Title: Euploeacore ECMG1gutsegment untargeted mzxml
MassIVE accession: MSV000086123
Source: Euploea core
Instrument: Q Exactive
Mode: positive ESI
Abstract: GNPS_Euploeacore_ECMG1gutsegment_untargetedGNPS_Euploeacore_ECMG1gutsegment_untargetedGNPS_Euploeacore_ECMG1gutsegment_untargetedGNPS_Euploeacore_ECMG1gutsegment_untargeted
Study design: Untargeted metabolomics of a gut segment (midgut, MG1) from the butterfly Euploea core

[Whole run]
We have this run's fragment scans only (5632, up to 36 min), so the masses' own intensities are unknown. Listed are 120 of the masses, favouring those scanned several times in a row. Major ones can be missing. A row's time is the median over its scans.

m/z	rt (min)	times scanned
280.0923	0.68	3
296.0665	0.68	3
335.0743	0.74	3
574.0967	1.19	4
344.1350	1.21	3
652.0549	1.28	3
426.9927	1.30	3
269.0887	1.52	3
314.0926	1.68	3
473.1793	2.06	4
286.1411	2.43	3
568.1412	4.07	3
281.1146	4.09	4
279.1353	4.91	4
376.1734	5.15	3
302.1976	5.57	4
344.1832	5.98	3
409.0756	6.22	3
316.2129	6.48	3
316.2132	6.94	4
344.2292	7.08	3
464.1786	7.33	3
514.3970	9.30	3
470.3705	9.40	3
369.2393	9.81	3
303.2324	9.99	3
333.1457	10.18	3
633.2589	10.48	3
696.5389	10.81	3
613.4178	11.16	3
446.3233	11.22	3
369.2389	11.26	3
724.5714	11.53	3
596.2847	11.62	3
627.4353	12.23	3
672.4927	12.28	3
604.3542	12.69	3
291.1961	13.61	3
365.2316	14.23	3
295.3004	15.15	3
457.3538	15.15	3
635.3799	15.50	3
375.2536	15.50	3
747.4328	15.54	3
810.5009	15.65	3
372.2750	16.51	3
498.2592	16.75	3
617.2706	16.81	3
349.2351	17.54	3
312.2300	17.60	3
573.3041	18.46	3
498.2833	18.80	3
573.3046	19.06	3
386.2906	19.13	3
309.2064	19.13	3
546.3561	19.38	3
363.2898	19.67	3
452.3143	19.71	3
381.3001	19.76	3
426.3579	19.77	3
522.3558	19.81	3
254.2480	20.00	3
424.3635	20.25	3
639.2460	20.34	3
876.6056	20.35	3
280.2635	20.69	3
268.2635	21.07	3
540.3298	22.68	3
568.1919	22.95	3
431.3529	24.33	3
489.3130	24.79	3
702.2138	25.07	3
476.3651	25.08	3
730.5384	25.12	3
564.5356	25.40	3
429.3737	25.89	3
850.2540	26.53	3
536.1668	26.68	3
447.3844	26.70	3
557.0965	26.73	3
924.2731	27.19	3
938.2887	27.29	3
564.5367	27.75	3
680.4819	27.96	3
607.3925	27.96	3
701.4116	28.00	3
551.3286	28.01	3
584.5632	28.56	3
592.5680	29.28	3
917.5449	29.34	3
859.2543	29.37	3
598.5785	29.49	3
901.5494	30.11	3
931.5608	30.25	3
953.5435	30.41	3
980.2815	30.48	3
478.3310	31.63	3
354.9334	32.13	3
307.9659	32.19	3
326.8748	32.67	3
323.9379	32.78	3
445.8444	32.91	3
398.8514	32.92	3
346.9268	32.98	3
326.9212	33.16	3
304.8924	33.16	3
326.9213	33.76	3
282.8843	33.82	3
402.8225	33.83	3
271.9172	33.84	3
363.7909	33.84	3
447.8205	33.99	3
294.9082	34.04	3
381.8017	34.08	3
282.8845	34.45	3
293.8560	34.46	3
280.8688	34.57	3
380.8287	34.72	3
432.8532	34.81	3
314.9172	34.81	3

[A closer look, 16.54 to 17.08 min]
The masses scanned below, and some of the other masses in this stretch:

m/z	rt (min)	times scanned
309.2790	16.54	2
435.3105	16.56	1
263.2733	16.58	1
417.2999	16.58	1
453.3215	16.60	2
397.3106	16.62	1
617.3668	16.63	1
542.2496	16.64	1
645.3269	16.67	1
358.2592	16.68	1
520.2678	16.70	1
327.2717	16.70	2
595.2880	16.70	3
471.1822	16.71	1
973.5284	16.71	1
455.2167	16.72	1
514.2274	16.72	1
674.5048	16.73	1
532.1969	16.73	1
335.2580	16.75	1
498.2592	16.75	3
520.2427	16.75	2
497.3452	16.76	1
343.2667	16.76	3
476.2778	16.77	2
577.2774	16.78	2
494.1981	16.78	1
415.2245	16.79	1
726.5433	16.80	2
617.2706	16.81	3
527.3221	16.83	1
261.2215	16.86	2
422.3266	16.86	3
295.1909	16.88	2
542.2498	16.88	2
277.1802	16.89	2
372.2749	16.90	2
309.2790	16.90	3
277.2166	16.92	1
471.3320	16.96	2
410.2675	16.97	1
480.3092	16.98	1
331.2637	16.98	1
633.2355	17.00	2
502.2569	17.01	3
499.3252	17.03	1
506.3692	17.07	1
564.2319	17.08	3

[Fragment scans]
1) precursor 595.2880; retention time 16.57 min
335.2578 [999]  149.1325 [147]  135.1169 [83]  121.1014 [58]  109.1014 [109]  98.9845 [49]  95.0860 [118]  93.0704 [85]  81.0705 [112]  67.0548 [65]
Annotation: Low-mass fragments fit 149.1325 C11H17+, 135.1169 C10H15+, 121.1014 C9H13+, 109.1014 C8H13+, 95.0860 C7H11+, 93.0704 C7H9+, 81.0705 C6H9+, 67.0548 C5H7+.

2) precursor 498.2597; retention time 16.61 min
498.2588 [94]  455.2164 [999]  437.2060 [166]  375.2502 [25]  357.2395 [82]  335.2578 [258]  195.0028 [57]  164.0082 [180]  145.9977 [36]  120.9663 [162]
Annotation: A weak lead: LPE 18:3, C23H42NO7P, [M+Na]+. Confidence 0.63.
Peaks:
  m/z 164.0082 C2H8NNaO4P+
  m/z 195.0028 C3H9NaO6P+
  m/z 357.2395 C21H34NaO3+
  m/z 437.2060 C21H35NaO6P+
  m/z 455.2164 C21H37NaO7P+
  m/z 498.2588 precursor

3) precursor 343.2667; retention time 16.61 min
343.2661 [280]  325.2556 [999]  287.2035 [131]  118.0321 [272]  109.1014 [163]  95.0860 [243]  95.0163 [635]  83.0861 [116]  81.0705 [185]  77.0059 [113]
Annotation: C20H39O2S+; most likely C20H38O2S as [M+H]+. No structure assigned. Confidence 0.74.
Ranked candidates for C20H38O2S [M+H]+:
  18% CCCCCC=CCC=CCCCCCCCCS(=O)CCO (in silico)
  82% other
Peaks:
  m/z 77.0059 C2H5OS+
  m/z 81.0705 C6H9+
  m/z 83.0861 C6H11+
  m/z 95.0163 C2H7O2S+
  m/z 95.0860 C7H11+
  m/z 109.1014 C8H13+
  m/z 287.2035 C16H31O2S+
  m/z 325.2556 C20H37OS+
  m/z 343.2661 precursor

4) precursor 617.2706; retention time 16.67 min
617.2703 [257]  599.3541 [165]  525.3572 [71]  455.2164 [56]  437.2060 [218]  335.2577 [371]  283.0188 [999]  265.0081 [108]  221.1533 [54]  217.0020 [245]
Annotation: Likely the lipid LPI 18:3 (C27H47O12P, [M+Na]+). Confidence 0.77.
Peaks:
  m/z 221.1533 C14H21O2+
  m/z 265.0081 C6H11NaO8P+
  m/z 283.0188 C6H13NaO9P+
  m/z 437.2060 C21H35NaO6P+
  m/z 455.2164 C21H37NaO7P+
  m/z 617.2703 precursor

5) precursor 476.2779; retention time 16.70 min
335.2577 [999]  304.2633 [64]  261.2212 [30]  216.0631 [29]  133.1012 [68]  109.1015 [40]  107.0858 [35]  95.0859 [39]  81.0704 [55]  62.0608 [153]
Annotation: lysophosphatidylethanolamine; LPE 18:3; C23H42NO7P; [M+H]+.
Peaks:
  m/z 62.0608 C2H8NO+
  m/z 81.0704 C6H9+
  m/z 109.1015 C8H13+
  m/z 133.1012 C10H13+
  m/z 304.2633 C20H34NO+
  m/z 335.2577 C21H35O3+

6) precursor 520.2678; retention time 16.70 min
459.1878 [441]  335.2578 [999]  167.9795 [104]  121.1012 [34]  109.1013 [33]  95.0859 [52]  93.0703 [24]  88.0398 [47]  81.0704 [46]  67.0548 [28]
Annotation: The ion is C24H43NO9P+. Confidence 0.99. Likely class: Glycerophospholipids.
Peaks:
  m/z 81.0704 C6H9+
  m/z 88.0398 C3H6NO2+
  m/z 95.0859 C7H11+
  m/z 335.2578 C21H35O3+

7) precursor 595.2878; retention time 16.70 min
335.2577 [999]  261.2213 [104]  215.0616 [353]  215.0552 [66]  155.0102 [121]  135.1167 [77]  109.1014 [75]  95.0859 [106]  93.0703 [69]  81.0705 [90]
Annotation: Likely the lipid LPI 18:3 (C27H47O12P, [M+H]+). Another ion of the same compound would help confirm this. Confidence 0.75.
Peaks:
  m/z 81.0705 C6H9+
  m/z 93.0703 C7H9+
  m/z 95.0859 C7H11+
  m/z 109.1014 C8H13+
  m/z 135.1167 C10H15+
  m/z 155.0102 C3H8O5P+
  m/z 215.0552 C9H11O6+
  m/z 261.2213 C18H29O+
  m/z 335.2577 C21H35O3+

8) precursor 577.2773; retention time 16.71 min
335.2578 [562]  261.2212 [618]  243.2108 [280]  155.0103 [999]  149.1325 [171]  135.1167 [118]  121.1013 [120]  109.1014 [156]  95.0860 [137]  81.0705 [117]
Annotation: Ion formula probably C27H46O11P+. Confidence 0.78.
Peaks:
  m/z 81.0705 C6H9+
  m/z 95.0860 C7H11+
  m/z 109.1014 C8H13+
  m/z 121.1013 C9H13+
  m/z 135.1167 C10H15+
  m/z 149.1325 C11H17+
  m/z 155.0103 C3H8O5P+
  m/z 243.2108 C18H27+
  m/z 261.2212 C18H29O+
  m/z 335.2578 C21H35O3+

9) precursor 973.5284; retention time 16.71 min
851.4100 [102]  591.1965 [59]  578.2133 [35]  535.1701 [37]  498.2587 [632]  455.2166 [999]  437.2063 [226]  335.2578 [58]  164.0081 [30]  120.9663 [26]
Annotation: Comes out with scan 2, and together they fit one molecule, C23H42NO7P, as [M+Na]+ there and [2M+Na]+ here. Lipid LPE 18:3 (C23H42NO7P, [2M+Na]+); chains and positions are not fixed. Another ion of the same compound would help confirm this. Confidence 0.91.

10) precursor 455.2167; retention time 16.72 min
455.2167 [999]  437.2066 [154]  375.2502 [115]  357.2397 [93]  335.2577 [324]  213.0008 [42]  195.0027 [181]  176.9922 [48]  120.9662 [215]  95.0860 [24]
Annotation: The ion is C21H37NaO7P+. Confidence 0.99. Likely class: Glycerophospholipids.
Peaks:
  m/z 95.0860 C7H11+
  m/z 176.9922 C3H7NaO5P+
  m/z 195.0027 C3H9NaO6P+
  m/z 335.2577 C19H36NaO3+
  m/z 357.2397 C21H34NaO3+
  m/z 375.2502 C21H36NaO4+
  m/z 437.2066 C21H35NaO6P+
  m/z 455.2167 precursor

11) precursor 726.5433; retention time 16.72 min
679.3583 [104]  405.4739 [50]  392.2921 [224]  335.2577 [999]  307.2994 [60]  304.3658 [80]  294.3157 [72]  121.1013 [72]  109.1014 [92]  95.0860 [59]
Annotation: The ion is C41H77NO7P+. Confidence 0.94. Likely class: Glycerophospholipids.
Peaks:
  m/z 95.0860 C7H11+
  m/z 109.1014 C8H13+
  m/z 121.1013 C9H13+
  m/z 294.3157 C20H40N+
  m/z 307.2994 C21H39O+
  m/z 335.2577 C21H35O3+
  m/z 392.2921 C20H43NO4P+

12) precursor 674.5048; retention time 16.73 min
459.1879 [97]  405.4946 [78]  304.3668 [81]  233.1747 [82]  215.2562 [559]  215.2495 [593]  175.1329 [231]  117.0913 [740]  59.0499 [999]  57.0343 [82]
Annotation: Likely PPG (11), CC(O)COC(C)COC(C)COC(C)COC(C)COC(C)COC(C)COC(C)COC(C)COC(C)COC(C)CO (C33H68O12, [M+NH4]+). Confidence 0.77.
Ranked candidates for C33H68O12 [M+NH4]+:
  77% PPG (11), CC(O)COC(C)COC(C)COC(C)COC(C)COC(C)COC(C)COC(C)COC(C)COC(C)COC(C)CO
  23% other
Peaks:
  m/z 57.0343 C3H5O+
  m/z 59.0499 C3H7O+
  m/z 117.0913 C6H13O2+
  m/z 175.1329 C9H19O3+
  m/z 233.1747 C12H25O4+

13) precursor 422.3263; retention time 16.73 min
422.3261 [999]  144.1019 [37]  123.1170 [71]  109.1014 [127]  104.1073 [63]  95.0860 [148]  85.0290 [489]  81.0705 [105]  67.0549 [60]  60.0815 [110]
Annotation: Fragments are those of a acylcarnitine. Mass fits CAR 18:3, C25H43NO4, as [M+H]+.
Peaks:
  m/z 60.0815 C3H10N+
  m/z 67.0549 C5H7+
  m/z 81.0705 C6H9+
  m/z 85.0290 C4H5O2+
  m/z 95.0860 C7H11+
  m/z 104.1073 C5H14NO+
  m/z 109.1014 C8H13+
  m/z 123.1170 C9H15+
  m/z 144.1019 C7H14NO2+
  m/z 422.3261 precursor

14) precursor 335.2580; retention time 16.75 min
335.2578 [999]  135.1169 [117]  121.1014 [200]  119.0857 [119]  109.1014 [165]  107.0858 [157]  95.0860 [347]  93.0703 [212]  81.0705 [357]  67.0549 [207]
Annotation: The ion is C21H35O3+. Confidence 1.00.
Peaks:
  m/z 67.0549 C5H7+
  m/z 81.0705 C6H9+
  m/z 93.0703 C7H9+
  m/z 95.0860 C7H11+
  m/z 107.0858 C8H11+
  m/z 109.1014 C8H13+
  m/z 119.0857 C9H11+
  m/z 121.1014 C9H13+
  m/z 135.1169 C10H15+
  m/z 335.2578 precursor

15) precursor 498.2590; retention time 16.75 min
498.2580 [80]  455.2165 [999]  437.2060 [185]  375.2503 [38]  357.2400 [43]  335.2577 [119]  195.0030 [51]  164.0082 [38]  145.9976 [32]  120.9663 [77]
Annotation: Appears at about the same time as scan 9, and the two masses fit one molecule, C23H42NO7P, as [2M+Na]+ there and [M+Na]+ here. So this ion is probably C23H42NNaO7P+.
Peaks:
  m/z 195.0030 C3H9NaO6P+
  m/z 357.2400 C21H34NaO3+
  m/z 437.2060 C21H35NaO6P+
  m/z 455.2165 C21H37NaO7P+
  m/z 498.2580 precursor

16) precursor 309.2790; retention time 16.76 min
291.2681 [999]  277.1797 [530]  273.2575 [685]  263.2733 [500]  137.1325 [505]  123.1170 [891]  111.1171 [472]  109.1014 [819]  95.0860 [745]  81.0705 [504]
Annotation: The ion is C20H37O2+. Confidence 1.00.
Peaks:
  m/z 81.0705 C6H9+
  m/z 95.0860 C7H11+
  m/z 109.1014 C8H13+
  m/z 111.1171 C8H15+
  m/z 123.1170 C9H15+
  m/z 137.1325 C10H17+
  m/z 263.2733 C19H35+
  m/z 273.2575 C20H33+
  m/z 291.2681 C20H35O+

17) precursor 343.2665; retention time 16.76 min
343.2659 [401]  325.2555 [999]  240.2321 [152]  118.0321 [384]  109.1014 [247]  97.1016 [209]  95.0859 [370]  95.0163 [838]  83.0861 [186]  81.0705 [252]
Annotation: C20H39O2S+; most likely C20H38O2S as [M+H]+. No structure assigned. Confidence 0.74.
Ranked candidates for C20H38O2S [M+H]+:
  18% CCCCCC=CCC=CCCCCCCCCS(=O)CCO (in silico)
  82% other
Peaks:
  m/z 81.0705 C6H9+
  m/z 83.0861 C6H11+
  m/z 95.0163 C2H7O2S+
  m/z 95.0859 C7H11+
  m/z 97.1016 C7H13+
  m/z 109.1014 C8H13+
  m/z 325.2555 C20H37OS+
  m/z 343.2659 precursor

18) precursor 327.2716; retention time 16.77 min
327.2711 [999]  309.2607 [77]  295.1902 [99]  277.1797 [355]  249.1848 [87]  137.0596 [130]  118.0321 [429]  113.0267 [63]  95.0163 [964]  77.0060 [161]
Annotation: Not annotated.

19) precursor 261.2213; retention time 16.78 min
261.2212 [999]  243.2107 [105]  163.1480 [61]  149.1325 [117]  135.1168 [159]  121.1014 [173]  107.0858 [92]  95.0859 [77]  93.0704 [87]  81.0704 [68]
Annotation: The ion is C18H29O+. Confidence 1.00. Likely class: Fatty Acyls.
Peaks:
  m/z 81.0704 C6H9+
  m/z 93.0704 C7H9+
  m/z 95.0859 C7H11+
  m/z 107.0858 C8H11+
  m/z 121.1014 C9H13+
  m/z 135.1168 C10H15+
  m/z 149.1325 C11H17+
  m/z 163.1480 C12H19+
  m/z 243.2107 C18H27+
  m/z 261.2212 precursor

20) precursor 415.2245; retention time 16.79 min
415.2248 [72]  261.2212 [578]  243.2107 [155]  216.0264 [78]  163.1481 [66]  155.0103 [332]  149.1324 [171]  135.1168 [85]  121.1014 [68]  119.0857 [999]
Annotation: Ranked ion formulas (unconfirmed): C21H36O6P+, score 0.80; C26H32NaO3+, score 0.11. If C21H36O6P+: fragments: 261.2212 C18H29O+, 243.2107 C18H27+, 163.1481 C12H19+, 155.0103 C3H8O5P+, 149.1324 C11H17+, 135.1168 C10H15+, 121.1014 C9H13+, 119.0857 C9H11+.

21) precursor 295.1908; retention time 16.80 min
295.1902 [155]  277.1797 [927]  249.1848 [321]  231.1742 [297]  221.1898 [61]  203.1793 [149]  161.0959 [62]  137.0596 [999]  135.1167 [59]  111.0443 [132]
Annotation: The ion is C17H27O4+. Confidence 0.99.
Peaks:
  m/z 111.0443 C6H7O2+
  m/z 135.1167 C10H15+
  m/z 137.0596 C8H9O2+
  m/z 161.0959 C11H13O+
  m/z 203.1793 C15H23+
  m/z 221.1898 C15H25O+
  m/z 231.1742 C16H23O+
  m/z 249.1848 C16H25O2+
  m/z 277.1797 C17H25O3+
  m/z 295.1902 precursor

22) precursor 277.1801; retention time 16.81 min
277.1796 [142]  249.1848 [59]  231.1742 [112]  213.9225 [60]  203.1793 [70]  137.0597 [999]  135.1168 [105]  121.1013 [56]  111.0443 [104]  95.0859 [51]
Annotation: The ion is C17H25O3+. Confidence 1.00.
Peaks:
  m/z 95.0859 C7H11+
  m/z 111.0443 C6H7O2+
  m/z 121.1013 C9H13+
  m/z 135.1168 C10H15+
  m/z 137.0597 C8H9O2+
  m/z 203.1793 C15H23+
  m/z 231.1742 C16H23O+
  m/z 249.1848 C16H25O2+
  m/z 277.1796 precursor

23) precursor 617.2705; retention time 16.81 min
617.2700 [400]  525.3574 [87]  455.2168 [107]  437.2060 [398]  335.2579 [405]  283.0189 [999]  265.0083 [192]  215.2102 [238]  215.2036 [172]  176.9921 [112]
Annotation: Likely the lipid LPI 18:3 (C27H47O12P, [M+Na]+). Confidence 0.78.
Peaks:
  m/z 176.9921 C3H7NaO5P+
  m/z 265.0083 C6H11NaO8P+
  m/z 283.0189 C6H13NaO9P+
  m/z 437.2060 C21H35NaO6P+
  m/z 455.2168 C21H37NaO7P+
  m/z 617.2700 precursor

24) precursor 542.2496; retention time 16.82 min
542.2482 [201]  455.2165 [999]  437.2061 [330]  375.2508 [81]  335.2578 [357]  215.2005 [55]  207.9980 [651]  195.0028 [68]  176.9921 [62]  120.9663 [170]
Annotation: C24H42NNaO9P+; most likely C24H42NO9P as [M+Na]+. No structure assigned. Confidence 0.99. Likely class: Glycerophospholipids.
Peaks:
  m/z 176.9921 C3H7NaO5P+
  m/z 195.0028 C3H9NaO6P+
  m/z 207.9980 C3H8NNaO6P+
  m/z 215.2005 C13H27O2+
  m/z 375.2508 C21H36NaO4+
  m/z 437.2061 C21H35NaO6P+
  m/z 455.2165 C21H37NaO7P+
  m/z 542.2482 precursor

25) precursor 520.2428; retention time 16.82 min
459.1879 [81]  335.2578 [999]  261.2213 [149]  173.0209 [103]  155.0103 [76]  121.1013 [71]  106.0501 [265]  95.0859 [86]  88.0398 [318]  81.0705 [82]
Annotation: Comes out with scan 9, and together they fit one molecule, C23H42NO7P, as [2M+Na]+ there and [M+2Na-H]+ here. From this scan alone: Low-mass fragments fit 121.1013 C9H13+, 106.0501 C3H8NO3+, 95.0859 C7H11+, 88.0398 C3H6NO2+, 81.0705 C6H9+.

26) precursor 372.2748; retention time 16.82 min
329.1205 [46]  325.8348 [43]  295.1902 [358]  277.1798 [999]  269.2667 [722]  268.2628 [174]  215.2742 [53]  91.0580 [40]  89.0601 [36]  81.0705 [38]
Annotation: C20H38NO5+; most likely C20H34O5 as [M+NH4]+. No structure assigned. Confidence 0.73.
Peaks:
  m/z 268.2628 C17H34NO+
  m/z 277.1798 C17H25O3+
  m/z 295.1902 C17H27O4+

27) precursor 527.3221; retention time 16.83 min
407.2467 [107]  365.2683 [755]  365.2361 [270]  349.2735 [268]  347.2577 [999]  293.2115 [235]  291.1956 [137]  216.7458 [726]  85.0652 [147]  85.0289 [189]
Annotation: Ion formula probably C28H47O9+. Confidence 0.57.
Peaks:
  m/z 85.0289 C4H5O2+
  m/z 85.0652 C5H9O+
  m/z 291.1956 C18H27O3+
  m/z 293.2115 C18H29O3+
  m/z 347.2577 C22H35O3+
  m/z 349.2735 C22H37O3+
  m/z 365.2683 C22H37O4+

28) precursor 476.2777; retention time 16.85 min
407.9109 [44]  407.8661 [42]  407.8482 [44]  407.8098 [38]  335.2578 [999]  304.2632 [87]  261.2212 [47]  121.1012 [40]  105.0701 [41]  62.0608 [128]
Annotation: LPE 18:3, C23H42NO7P, [M+H]+; lysophosphatidylethanolamine by its class-specific fragments.
Peaks:
  m/z 62.0608 C2H8NO+
  m/z 105.0701 C8H9+
  m/z 121.1012 C9H13+
  m/z 261.2212 C18H29O+
  m/z 304.2632 C20H34NO+
  m/z 335.2578 C21H35O3+

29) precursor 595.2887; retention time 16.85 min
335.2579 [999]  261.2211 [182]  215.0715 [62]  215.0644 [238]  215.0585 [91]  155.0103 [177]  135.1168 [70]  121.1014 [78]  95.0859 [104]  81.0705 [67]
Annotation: Likely the lipid LPI 18:3 (C27H47O12P, [M+H]+). Confidence 0.74.
Peaks:
  m/z 81.0705 C6H9+
  m/z 95.0859 C7H11+
  m/z 121.1014 C9H13+
  m/z 135.1168 C10H15+
  m/z 155.0103 C3H8O5P+
  m/z 215.0715 C13H11O3+
  m/z 261.2211 C18H29O+
  m/z 335.2579 C21H35O3+

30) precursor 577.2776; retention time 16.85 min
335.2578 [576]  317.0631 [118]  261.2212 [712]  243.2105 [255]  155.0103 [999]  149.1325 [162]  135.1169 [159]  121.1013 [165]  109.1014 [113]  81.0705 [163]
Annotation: Ion formula probably C27H46O11P+. Confidence 0.78.
Peaks:
  m/z 81.0705 C6H9+
  m/z 109.1014 C8H13+
  m/z 121.1013 C9H13+
  m/z 135.1169 C10H15+
  m/z 149.1325 C11H17+
  m/z 155.0103 C3H8O5P+
  m/z 243.2105 C18H27+
  m/z 261.2212 C18H29O+
  m/z 317.0631 C9H18O10P+
  m/z 335.2578 C21H35O3+

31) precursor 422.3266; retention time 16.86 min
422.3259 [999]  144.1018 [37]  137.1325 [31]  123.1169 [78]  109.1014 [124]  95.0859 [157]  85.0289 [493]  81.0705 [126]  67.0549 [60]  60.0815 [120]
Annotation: [M+H]+ of CAR 18:3, C25H43NO4 (rule-based lipid annotation).
Peaks:
  m/z 60.0815 C3H10N+
  m/z 67.0549 C5H7+
  m/z 81.0705 C6H9+
  m/z 85.0289 C4H5O2+
  m/z 95.0859 C7H11+
  m/z 109.1014 C8H13+
  m/z 123.1169 C9H15+
  m/z 137.1325 C10H17+
  m/z 144.1018 C7H14NO2+
  m/z 422.3259 precursor

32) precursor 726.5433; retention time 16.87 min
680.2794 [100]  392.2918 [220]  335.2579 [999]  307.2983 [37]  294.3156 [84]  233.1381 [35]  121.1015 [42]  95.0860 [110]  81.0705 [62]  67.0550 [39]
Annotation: The ion is C41H77NO7P+. Confidence 0.98. Likely class: Glycerophospholipids.
Peaks:
  m/z 81.0705 C6H9+
  m/z 95.0860 C7H11+
  m/z 121.1015 C9H13+
  m/z 294.3156 C20H40N+
  m/z 335.2579 C21H35O3+
  m/z 392.2918 C20H43NO4P+

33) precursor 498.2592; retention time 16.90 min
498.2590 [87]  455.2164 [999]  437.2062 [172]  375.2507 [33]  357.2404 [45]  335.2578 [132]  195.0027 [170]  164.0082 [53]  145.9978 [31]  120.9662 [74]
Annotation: Elutes with scan 9, and the two masses fit one molecule, C23H42NO7P, as [2M+Na]+ there and [M+Na]+ here. A weak lead: LPE 18:3, C23H42NO7P, [M+Na]+. Confidence 0.63.
Peaks:
  m/z 164.0082 C2H8NNaO4P+
  m/z 195.0027 C3H9NaO6P+
  m/z 357.2404 C21H34NaO3+
  m/z 437.2062 C21H35NaO6P+
  m/z 455.2164 C21H37NaO7P+
  m/z 498.2590 precursor

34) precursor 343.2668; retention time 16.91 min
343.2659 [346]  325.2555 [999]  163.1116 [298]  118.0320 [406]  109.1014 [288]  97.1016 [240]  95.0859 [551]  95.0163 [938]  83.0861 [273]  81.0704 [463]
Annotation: C20H39O2S+; most likely C20H38O2S as [M+H]+. No structure assigned. Confidence 0.72.
Ranked candidates for C20H38O2S [M+H]+:
  18% CCCCCC=CCC=CCCCCCCCCS(=O)CCO (in silico)
  82% other
Peaks:
  m/z 81.0704 C6H9+
  m/z 83.0861 C6H11+
  m/z 95.0163 C2H7O2S+
  m/z 95.0859 C7H11+
  m/z 97.1016 C7H13+
  m/z 109.1014 C8H13+
  m/z 163.1116 C11H15O+
  m/z 325.2555 C20H37OS+
  m/z 343.2659 precursor

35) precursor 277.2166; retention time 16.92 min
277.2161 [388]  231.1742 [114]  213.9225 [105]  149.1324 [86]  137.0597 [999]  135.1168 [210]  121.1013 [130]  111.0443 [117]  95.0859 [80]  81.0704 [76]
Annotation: The ion is C18H29O2+. Confidence 1.00. Likely class: Fatty Acyls.
Peaks:
  m/z 81.0704 C6H9+
  m/z 95.0859 C7H11+
  m/z 111.0443 C6H7O2+
  m/z 121.1013 C9H13+
  m/z 135.1168 C10H15+
  m/z 137.0597 C8H9O2+
  m/z 149.1324 C11H17+
  m/z 231.1742 C16H23O+
  m/z 277.2161 precursor

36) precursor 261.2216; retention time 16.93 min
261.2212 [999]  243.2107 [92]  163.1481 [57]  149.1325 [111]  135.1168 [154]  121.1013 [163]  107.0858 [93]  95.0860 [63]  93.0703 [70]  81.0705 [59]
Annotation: The ion is C18H29O+. Confidence 1.00. Likely class: Fatty Acyls.
Peaks:
  m/z 81.0705 C6H9+
  m/z 93.0703 C7H9+
  m/z 95.0860 C7H11+
  m/z 107.0858 C8H11+
  m/z 121.1013 C9H13+
  m/z 135.1168 C10H15+
  m/z 149.1325 C11H17+
  m/z 163.1481 C12H19+
  m/z 243.2107 C18H27+
  m/z 261.2212 precursor

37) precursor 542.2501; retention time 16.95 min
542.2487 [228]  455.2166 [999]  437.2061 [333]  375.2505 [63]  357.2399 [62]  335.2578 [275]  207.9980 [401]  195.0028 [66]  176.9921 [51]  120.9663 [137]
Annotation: C24H42NNaO9P+; most likely C24H42NO9P as [M+Na]+. No structure assigned. Confidence 0.99. Likely class: Glycerophospholipids.
Peaks:
  m/z 176.9921 C3H7NaO5P+
  m/z 195.0028 C3H9NaO6P+
  m/z 207.9980 C3H8NNaO6P+
  m/z 375.2505 C21H36NaO4+
  m/z 437.2061 C21H35NaO6P+
  m/z 455.2166 C21H37NaO7P+
  m/z 542.2487 precursor

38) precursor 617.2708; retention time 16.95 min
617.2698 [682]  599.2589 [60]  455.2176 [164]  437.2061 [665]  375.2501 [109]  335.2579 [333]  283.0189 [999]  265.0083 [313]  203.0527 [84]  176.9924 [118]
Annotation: Likely the lipid LPI 18:3 (C27H47O12P, [M+Na]+). Confidence 0.80.
Peaks:
  m/z 176.9924 C3H7NaO5P+
  m/z 203.0527 C6H12NaO6+
  m/z 265.0083 C6H11NaO8P+
  m/z 283.0189 C6H13NaO9P+
  m/z 375.2501 C21H36NaO4+
  m/z 437.2061 C21H35NaO6P+
  m/z 455.2176 C21H37NaO7P+
  m/z 599.2589 C27H45NaO11P+
  m/z 617.2698 precursor

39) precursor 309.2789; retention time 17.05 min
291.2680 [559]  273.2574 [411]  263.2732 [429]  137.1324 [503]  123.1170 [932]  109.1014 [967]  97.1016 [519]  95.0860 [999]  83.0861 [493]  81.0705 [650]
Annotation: The ion is C20H37O2+. Confidence 1.00. Likely class: Fatty Acyls.
Peaks:
  m/z 81.0705 C6H9+
  m/z 83.0861 C6H11+
  m/z 95.0860 C7H11+
  m/z 97.1016 C7H13+
  m/z 109.1014 C8H13+
  m/z 123.1170 C9H15+
  m/z 137.1324 C10H17+
  m/z 263.2732 C19H35+
  m/z 273.2574 C20H33+
  m/z 291.2680 C20H35O+

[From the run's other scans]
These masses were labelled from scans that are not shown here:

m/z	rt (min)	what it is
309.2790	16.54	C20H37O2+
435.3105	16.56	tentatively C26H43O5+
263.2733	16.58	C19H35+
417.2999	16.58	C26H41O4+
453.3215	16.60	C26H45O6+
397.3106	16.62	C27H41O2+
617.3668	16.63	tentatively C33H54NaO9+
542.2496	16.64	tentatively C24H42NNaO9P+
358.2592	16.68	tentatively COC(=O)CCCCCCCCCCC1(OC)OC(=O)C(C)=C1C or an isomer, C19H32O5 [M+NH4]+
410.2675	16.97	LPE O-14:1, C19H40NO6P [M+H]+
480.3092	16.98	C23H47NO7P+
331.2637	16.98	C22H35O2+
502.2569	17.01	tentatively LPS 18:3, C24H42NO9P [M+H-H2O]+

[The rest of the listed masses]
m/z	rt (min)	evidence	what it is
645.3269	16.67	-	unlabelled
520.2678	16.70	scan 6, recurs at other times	C24H43NO9P+ (perhaps background, or a peak's tail)
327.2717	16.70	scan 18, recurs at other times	unlabelled (perhaps background, or a peak's tail)
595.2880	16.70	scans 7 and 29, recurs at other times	likely LPI 18:3, C27H47O12P [M+H]+ (perhaps background, or a peak's tail)
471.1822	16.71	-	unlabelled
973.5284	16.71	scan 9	likely LPE 18:3, C23H42NO7P [2M+Na]+
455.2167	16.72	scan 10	C21H37NaO7P+
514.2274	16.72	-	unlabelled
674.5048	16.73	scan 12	likely PPG (11), C33H68O12 [M+NH4]+, usually a lab contaminant
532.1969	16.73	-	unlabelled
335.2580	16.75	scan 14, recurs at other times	C21H35O3+ (perhaps background, or a peak's tail)
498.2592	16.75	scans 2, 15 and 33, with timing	probably [M+Na]+ of the molecule that gives 973.5284 (likely LPE 18:3)
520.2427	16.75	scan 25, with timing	probably [M+2Na-H]+ of the molecule that gives 973.5284 (likely LPE 18:3)
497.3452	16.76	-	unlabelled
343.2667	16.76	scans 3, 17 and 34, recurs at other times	probably C20H38O2S [M+H]+ (perhaps background, or a peak's tail)
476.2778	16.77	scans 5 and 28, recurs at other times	LPE 18:3, C23H42NO7P [M+H]+ (perhaps background, or a peak's tail)
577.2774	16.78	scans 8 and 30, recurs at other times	tentatively C27H46O11P+ (perhaps background, or a peak's tail)
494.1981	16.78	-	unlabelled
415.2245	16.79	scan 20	unlabelled
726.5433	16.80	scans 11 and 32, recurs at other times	C41H77NO7P+ (perhaps background, or a peak's tail)
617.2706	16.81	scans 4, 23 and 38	likely LPI 18:3, C27H47O12P [M+Na]+
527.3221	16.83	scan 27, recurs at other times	tentatively C28H47O9+ (perhaps background, or a peak's tail)
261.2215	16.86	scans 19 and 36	C18H29O+
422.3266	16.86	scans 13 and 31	CAR 18:3, C25H43NO4 [M+H]+
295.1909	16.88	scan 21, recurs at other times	C17H27O4+ (perhaps background, or a peak's tail)
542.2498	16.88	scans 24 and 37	probably C24H42NO9P [M+Na]+
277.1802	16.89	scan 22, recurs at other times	C17H25O3+ (perhaps background, or a peak's tail)
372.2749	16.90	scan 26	probably C20H34O5 [M+NH4]+
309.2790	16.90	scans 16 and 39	C20H37O2+
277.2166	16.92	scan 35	C18H29O2+
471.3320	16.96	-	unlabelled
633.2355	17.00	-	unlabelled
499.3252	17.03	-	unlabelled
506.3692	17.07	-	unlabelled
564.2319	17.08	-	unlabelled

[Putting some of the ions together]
- At 16.71 min, 3 masses probably come from one molecule, likely LPE 18:3 (C23H42NO7P): 973.5284 [2M+Na]+, 498.2592 [M+Na]+ and 520.2427 [M+2Na-H]+.